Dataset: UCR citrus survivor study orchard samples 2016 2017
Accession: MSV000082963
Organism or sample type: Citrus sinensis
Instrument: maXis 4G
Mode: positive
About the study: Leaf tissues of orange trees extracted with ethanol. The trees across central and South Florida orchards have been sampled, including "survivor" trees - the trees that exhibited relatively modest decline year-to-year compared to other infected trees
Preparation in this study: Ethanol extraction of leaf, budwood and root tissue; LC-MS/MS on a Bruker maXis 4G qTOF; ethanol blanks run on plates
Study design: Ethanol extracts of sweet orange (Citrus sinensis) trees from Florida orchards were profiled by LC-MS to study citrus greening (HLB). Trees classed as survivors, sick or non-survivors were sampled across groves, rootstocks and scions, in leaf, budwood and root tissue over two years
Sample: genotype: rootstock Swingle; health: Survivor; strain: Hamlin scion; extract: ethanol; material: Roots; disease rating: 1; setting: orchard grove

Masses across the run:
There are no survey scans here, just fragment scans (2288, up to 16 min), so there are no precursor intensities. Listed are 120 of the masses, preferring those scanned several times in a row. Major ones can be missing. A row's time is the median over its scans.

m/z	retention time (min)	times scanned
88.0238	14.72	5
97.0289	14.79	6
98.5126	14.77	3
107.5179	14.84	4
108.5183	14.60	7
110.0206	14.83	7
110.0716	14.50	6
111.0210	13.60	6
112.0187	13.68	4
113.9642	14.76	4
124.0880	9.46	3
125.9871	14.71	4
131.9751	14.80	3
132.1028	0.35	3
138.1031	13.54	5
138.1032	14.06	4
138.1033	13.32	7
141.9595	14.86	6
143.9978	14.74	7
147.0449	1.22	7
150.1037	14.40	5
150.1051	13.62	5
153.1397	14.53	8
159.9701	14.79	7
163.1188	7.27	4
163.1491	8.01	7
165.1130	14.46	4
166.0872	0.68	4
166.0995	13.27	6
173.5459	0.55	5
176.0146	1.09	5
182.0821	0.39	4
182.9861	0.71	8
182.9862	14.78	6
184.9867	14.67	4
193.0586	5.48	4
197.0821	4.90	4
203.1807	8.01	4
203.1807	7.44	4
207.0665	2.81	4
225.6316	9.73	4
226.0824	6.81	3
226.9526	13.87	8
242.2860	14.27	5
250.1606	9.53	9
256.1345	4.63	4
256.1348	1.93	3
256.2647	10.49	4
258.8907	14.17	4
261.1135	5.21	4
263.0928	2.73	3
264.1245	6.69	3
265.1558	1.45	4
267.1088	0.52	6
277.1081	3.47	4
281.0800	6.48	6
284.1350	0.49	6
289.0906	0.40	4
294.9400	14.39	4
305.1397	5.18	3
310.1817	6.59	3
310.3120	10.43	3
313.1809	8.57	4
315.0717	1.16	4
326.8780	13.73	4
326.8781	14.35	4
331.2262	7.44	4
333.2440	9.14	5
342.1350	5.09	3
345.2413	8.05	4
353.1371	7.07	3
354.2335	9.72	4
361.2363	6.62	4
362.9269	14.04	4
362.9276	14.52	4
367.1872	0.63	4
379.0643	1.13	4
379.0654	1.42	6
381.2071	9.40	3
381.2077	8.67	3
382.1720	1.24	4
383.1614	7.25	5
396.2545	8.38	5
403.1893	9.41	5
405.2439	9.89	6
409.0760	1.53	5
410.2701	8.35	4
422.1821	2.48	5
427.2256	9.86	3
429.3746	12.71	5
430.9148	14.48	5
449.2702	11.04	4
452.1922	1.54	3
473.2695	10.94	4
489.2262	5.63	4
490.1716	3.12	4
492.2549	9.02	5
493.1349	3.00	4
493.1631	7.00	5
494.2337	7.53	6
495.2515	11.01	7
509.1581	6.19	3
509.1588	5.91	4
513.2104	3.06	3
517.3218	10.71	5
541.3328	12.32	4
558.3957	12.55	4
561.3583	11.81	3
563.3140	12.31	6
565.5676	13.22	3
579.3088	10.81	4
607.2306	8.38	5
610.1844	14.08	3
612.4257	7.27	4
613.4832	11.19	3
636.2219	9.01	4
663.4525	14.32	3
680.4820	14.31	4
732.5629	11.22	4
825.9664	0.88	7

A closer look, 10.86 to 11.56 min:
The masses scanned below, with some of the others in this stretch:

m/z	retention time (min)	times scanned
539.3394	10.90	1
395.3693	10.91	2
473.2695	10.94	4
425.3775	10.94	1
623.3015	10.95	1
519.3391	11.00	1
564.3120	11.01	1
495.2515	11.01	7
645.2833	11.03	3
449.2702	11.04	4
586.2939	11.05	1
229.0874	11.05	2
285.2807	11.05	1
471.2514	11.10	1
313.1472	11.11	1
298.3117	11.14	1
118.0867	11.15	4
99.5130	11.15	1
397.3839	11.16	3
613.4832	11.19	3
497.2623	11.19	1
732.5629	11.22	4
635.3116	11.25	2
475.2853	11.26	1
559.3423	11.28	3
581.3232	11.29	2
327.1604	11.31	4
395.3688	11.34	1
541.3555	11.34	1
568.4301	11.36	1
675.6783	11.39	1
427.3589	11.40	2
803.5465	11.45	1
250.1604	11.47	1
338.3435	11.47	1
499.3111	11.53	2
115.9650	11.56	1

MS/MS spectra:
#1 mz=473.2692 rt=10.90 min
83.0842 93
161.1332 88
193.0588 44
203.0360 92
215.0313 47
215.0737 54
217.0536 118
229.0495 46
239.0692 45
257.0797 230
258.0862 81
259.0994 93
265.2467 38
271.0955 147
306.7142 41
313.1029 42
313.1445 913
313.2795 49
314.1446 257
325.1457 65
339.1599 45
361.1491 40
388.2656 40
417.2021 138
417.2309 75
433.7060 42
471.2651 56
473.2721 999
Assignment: Small ions: 161.1332 C12H17+, 83.0842 C6H11+.

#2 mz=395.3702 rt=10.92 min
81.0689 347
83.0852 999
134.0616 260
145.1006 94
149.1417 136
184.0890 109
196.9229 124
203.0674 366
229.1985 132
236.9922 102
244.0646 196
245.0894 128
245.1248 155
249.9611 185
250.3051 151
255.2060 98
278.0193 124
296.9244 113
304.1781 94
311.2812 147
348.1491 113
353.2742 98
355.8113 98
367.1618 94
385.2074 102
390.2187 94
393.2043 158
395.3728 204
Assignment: Small ions: 83.0852 C6H11+.

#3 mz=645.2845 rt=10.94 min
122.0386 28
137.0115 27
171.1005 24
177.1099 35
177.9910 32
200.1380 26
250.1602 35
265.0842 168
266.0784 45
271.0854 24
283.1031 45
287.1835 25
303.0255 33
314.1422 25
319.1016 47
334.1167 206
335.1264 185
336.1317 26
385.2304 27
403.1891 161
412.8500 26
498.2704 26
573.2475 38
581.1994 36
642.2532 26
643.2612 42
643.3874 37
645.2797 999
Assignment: Ion C39H42NaO7+, likely [M+Na]+ of C39H42O7; structure open. This ion alone may not settle the call.

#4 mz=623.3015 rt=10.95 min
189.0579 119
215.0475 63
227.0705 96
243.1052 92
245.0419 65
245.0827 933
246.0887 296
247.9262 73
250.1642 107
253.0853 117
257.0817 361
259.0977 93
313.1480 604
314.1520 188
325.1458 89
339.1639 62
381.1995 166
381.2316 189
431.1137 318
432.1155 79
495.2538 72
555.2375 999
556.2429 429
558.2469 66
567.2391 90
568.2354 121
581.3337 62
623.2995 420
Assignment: Comes out with scan 3, and together they fit one molecule, C39H42O7, as [M+Na]+ there and [M+H]+ here. So this ion is probably C39H43O7+.

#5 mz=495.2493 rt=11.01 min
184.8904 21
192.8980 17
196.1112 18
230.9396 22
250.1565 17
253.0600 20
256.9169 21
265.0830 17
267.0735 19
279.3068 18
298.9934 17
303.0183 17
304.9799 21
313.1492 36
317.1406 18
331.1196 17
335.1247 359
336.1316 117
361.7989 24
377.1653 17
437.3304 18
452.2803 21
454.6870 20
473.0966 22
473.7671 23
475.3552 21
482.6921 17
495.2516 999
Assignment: Candidate ion formulas, none certain: C28H35N2O6+, score 0.08.

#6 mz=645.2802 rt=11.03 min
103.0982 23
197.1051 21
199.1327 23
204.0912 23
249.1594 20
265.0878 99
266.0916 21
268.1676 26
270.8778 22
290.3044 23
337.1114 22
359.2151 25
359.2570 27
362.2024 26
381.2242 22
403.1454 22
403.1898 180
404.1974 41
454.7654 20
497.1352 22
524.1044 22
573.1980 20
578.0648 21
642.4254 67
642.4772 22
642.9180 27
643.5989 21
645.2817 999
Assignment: Ion C39H42NaO7+, likely [M+Na]+ of C39H42O7; structure open. This ion alone may not settle the call.

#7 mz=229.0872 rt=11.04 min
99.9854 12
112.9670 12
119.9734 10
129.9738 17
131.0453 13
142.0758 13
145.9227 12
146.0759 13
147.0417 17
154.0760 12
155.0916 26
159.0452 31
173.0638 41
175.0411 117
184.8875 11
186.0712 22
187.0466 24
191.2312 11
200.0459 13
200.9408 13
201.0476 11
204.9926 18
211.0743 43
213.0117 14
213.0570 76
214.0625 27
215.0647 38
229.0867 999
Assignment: Best ion formula, uncertain: C14H13O3+.

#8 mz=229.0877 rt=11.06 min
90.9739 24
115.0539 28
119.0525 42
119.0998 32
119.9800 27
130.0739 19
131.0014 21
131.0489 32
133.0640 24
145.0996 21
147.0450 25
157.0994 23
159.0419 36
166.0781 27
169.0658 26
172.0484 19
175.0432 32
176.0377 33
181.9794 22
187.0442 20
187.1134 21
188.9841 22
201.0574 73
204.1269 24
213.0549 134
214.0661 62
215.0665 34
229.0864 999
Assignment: Precursor loses C2H4 to 201.0574, C2H4O2 to 169.0658. Fragment formulas: 213.0549 C13H9O3+, 131.0489 C9H7O+. Best ion formula, uncertain: C14H13O3+.

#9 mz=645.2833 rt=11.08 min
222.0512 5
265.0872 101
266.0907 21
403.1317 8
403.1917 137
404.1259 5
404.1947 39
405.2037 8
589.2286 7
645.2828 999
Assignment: Ion C39H42NaO7+, likely [M+Na]+ of C39H42O7; structure open. This ion alone may not settle the call.

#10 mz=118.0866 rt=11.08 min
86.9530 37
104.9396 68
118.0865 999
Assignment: Ion formula C5H12NO2+; adduct and structure open. A better scan would help confirm this.

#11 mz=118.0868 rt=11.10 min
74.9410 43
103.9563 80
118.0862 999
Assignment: Best ion formula, uncertain: C5H12NO2+.

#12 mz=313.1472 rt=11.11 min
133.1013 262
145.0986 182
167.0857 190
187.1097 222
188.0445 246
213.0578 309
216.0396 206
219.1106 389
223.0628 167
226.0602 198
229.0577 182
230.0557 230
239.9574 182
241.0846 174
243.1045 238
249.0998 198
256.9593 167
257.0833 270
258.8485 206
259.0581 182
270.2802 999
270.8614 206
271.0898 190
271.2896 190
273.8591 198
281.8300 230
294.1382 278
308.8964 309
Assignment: Precursor loses C4H8 to 257.0833. Small ions: 133.1013 C10H13+.

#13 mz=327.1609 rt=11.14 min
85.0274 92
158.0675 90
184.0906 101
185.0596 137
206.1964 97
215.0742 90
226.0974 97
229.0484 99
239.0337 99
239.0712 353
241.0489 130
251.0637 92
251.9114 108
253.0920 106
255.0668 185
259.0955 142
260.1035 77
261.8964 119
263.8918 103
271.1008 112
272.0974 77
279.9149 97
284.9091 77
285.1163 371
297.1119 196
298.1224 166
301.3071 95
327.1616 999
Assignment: Best ion formula, uncertain: C20H23O4+. A better scan would help confirm this.

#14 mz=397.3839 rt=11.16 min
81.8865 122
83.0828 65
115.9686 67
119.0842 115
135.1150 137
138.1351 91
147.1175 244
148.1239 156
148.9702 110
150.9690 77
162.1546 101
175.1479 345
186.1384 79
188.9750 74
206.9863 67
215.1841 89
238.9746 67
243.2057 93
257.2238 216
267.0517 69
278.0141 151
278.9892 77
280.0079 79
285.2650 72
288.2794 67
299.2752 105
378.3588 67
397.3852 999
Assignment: Best ion formula, uncertain: C29H49+. A better scan would help confirm this.

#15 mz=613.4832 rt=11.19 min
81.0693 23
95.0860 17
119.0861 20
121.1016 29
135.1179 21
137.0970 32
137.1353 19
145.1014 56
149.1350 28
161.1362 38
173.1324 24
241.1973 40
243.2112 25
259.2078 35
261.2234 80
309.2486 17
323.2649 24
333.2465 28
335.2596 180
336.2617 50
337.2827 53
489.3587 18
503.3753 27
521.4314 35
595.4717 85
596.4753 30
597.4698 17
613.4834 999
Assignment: Precursor loses H2O to 595.4717. Peaks explained: 595.4717 C39H63O4+, 521.4314 C36H57O2+, 335.2596 C21H35O3+, 145.1014 C11H13+. Ion C39H65O5+, likely [M+H]+ of C39H64O5; structure open. Likely class: Glycerolipids.

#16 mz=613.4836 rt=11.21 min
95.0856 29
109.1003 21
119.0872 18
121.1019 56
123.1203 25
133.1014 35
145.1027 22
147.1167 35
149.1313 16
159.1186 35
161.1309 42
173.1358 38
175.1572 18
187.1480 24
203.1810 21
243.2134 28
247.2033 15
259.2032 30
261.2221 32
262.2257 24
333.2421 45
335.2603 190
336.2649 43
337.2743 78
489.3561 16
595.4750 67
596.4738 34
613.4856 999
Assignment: Precursor loses H2O to 595.4750. Ion C39H65O5+, likely [M+H]+ of C39H64O5; structure open. Likely class: Glycerolipids. A better scan would help confirm this.

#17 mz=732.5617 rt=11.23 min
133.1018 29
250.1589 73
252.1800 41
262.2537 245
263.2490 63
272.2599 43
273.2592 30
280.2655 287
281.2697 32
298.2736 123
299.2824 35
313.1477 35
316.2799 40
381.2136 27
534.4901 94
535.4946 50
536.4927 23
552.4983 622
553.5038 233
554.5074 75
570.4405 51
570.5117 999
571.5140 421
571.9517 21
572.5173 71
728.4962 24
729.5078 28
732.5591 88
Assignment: Fragment formulas: 570.5117 C34H68NO5+, 552.4983 C34H66NO4+. Ion C40H78NO10+, likely [M+H]+ of C40H77NO10; structure open. Likely class: Sphingolipids.

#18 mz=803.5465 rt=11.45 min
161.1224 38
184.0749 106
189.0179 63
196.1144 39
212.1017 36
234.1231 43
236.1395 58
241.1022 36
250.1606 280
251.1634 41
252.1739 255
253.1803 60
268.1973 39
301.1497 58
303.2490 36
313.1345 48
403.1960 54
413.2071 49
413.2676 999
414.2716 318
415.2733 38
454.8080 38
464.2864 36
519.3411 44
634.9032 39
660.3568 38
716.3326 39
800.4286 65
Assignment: Best ion formula, uncertain: C48H76NaO8+.

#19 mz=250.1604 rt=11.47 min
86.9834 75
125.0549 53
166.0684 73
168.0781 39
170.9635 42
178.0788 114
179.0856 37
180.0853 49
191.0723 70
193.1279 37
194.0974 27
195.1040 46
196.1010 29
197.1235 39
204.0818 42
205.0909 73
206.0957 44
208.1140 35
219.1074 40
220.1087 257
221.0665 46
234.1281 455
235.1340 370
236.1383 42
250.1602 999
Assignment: Best ion formula, uncertain: C18H20N+. The call may need more than this one scan.

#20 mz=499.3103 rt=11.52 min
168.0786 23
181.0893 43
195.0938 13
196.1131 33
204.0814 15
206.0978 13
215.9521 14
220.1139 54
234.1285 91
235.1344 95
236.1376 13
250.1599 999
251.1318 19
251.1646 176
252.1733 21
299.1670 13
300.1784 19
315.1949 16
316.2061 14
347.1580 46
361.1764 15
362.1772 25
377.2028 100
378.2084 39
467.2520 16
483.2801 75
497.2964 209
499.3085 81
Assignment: Fragment formulas: 377.2028 C27H25N2+, 250.1599 C18H20N+. Best ion formula, uncertain: C36H39N2+.

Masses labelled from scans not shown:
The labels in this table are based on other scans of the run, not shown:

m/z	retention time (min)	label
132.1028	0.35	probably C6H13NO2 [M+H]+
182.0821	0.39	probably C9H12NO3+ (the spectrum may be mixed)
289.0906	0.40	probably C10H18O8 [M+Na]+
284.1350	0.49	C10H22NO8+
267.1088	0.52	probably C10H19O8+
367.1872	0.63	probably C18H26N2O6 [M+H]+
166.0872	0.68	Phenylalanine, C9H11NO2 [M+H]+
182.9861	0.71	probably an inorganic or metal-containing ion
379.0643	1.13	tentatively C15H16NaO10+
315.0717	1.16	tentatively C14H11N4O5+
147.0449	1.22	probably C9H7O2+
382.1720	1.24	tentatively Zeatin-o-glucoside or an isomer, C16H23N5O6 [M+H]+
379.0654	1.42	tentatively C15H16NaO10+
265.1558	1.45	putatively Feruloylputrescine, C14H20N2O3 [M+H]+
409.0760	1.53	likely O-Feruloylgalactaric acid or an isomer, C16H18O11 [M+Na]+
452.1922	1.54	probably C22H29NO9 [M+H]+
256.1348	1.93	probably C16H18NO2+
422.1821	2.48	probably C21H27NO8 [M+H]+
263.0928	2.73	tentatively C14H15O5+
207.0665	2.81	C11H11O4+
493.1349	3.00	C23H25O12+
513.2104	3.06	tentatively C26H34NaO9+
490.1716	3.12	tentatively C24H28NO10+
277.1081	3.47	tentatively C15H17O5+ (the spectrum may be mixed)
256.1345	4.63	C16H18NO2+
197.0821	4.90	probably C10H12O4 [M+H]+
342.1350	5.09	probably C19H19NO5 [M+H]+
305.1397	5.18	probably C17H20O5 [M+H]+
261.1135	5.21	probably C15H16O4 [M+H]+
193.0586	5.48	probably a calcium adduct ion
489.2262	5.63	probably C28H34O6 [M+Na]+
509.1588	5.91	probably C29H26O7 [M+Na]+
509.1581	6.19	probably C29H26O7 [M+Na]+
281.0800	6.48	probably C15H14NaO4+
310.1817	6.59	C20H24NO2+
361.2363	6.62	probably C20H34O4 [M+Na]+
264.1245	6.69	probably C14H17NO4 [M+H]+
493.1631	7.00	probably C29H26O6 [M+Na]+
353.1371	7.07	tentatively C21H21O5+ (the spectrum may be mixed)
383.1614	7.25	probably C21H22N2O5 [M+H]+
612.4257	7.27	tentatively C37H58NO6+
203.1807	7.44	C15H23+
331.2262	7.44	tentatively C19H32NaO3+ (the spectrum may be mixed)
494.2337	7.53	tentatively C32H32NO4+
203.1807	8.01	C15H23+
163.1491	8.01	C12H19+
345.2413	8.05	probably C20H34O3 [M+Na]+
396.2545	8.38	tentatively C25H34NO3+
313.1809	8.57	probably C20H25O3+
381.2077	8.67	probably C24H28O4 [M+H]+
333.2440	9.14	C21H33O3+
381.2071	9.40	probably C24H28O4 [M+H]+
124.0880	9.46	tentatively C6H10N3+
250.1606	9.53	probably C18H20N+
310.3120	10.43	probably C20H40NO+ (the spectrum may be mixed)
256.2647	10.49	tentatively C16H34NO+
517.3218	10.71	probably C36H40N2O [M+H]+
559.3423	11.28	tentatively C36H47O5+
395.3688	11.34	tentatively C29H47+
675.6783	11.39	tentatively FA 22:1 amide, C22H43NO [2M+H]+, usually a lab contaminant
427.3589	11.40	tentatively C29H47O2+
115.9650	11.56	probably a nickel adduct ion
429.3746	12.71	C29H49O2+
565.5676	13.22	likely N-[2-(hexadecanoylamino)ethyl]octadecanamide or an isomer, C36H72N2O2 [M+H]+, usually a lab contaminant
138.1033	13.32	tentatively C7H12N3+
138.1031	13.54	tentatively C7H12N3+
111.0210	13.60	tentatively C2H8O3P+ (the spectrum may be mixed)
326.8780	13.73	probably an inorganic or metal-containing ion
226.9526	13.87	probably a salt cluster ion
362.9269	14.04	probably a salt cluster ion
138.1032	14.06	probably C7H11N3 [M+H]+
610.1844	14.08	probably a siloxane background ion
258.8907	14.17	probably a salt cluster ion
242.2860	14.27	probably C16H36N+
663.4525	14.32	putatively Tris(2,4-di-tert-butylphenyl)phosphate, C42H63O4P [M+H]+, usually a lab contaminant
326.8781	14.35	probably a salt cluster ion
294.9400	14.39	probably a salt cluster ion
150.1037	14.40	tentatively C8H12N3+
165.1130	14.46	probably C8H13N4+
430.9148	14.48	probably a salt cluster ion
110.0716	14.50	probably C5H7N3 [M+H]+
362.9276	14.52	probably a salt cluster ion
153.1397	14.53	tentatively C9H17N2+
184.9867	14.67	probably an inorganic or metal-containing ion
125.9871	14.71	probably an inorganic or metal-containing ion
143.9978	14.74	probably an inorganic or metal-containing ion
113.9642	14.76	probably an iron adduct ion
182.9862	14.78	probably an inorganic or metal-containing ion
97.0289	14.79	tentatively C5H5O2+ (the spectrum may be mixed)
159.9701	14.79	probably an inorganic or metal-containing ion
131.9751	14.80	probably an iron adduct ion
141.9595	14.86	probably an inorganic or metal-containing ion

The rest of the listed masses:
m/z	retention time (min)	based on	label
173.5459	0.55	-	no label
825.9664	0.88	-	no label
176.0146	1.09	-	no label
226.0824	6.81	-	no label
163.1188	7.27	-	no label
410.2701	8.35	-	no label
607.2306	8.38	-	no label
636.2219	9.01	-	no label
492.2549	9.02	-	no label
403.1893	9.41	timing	probably [M+Na]+ of the molecule that gives 381.2071 (C24H28O4)
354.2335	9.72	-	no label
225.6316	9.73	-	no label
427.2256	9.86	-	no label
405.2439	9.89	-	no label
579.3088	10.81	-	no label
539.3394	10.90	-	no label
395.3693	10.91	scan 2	no label
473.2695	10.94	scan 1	no label
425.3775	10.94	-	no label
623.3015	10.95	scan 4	probably C39H42O7 [M+H]+
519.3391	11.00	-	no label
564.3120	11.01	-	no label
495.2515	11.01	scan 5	no label
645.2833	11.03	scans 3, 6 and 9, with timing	probably [M+Na]+ of the molecule that gives 623.3015 (C39H42O7)
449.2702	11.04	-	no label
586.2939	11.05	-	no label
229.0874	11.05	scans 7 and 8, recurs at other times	tentatively C14H13O3+ (perhaps background, or a peak's tail)
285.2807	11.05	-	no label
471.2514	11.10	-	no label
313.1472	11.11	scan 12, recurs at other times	no label (perhaps background, or a peak's tail)
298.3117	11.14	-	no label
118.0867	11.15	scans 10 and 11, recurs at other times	probably C5H12NO2+ (perhaps background, or a peak's tail)
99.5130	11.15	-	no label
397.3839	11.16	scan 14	tentatively C29H49+
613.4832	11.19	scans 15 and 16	probably C39H64O5 [M+H]+
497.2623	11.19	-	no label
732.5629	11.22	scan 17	probably C40H77NO10 [M+H]+
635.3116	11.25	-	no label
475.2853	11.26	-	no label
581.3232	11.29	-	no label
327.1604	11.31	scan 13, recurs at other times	tentatively C20H23O4+ (perhaps background, or a peak's tail)
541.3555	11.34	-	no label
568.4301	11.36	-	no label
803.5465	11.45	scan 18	tentatively C48H76NaO8+
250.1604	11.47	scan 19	tentatively C18H20N+
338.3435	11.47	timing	probably [M+H]+ of the molecule that gives 675.6783 (tentatively FA 22:1 amide), usually a lab contaminant
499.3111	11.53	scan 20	tentatively C36H39N2+
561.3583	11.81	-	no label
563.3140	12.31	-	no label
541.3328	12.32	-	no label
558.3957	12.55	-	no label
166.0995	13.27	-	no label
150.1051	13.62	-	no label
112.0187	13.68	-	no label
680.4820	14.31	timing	probably [M+NH4]+ of the molecule that gives 663.4525 (putatively Tris(2,4-di-tert-butylphenyl)phosphate), usually a lab contaminant
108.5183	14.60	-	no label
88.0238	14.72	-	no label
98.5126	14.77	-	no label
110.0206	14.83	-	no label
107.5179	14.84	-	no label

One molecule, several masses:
- At 9.40 min, 2 masses probably come from one molecule, C24H28O4: 381.2071 [M+H]+ and 403.1893 [M+Na]+.
- At 10.95 min, 2 masses probably come from one molecule, C39H42O7: 623.3015 [M+H]+ and 645.2833 [M+Na]+.
- At 11.39 min, 2 masses probably come from one molecule, tentatively FA 22:1 amide (C22H43NO), usually a lab contaminant: 675.6783 [2M+H]+ and 338.3435 [M+H]+.
- At 14.32 min, 2 masses probably come from one molecule, putatively Tris(2,4-di-tert-butylphenyl)phosphate (C42H63O4P), usually a lab contaminant: 663.4525 [M+H]+ and 680.4820 [M+NH4]+.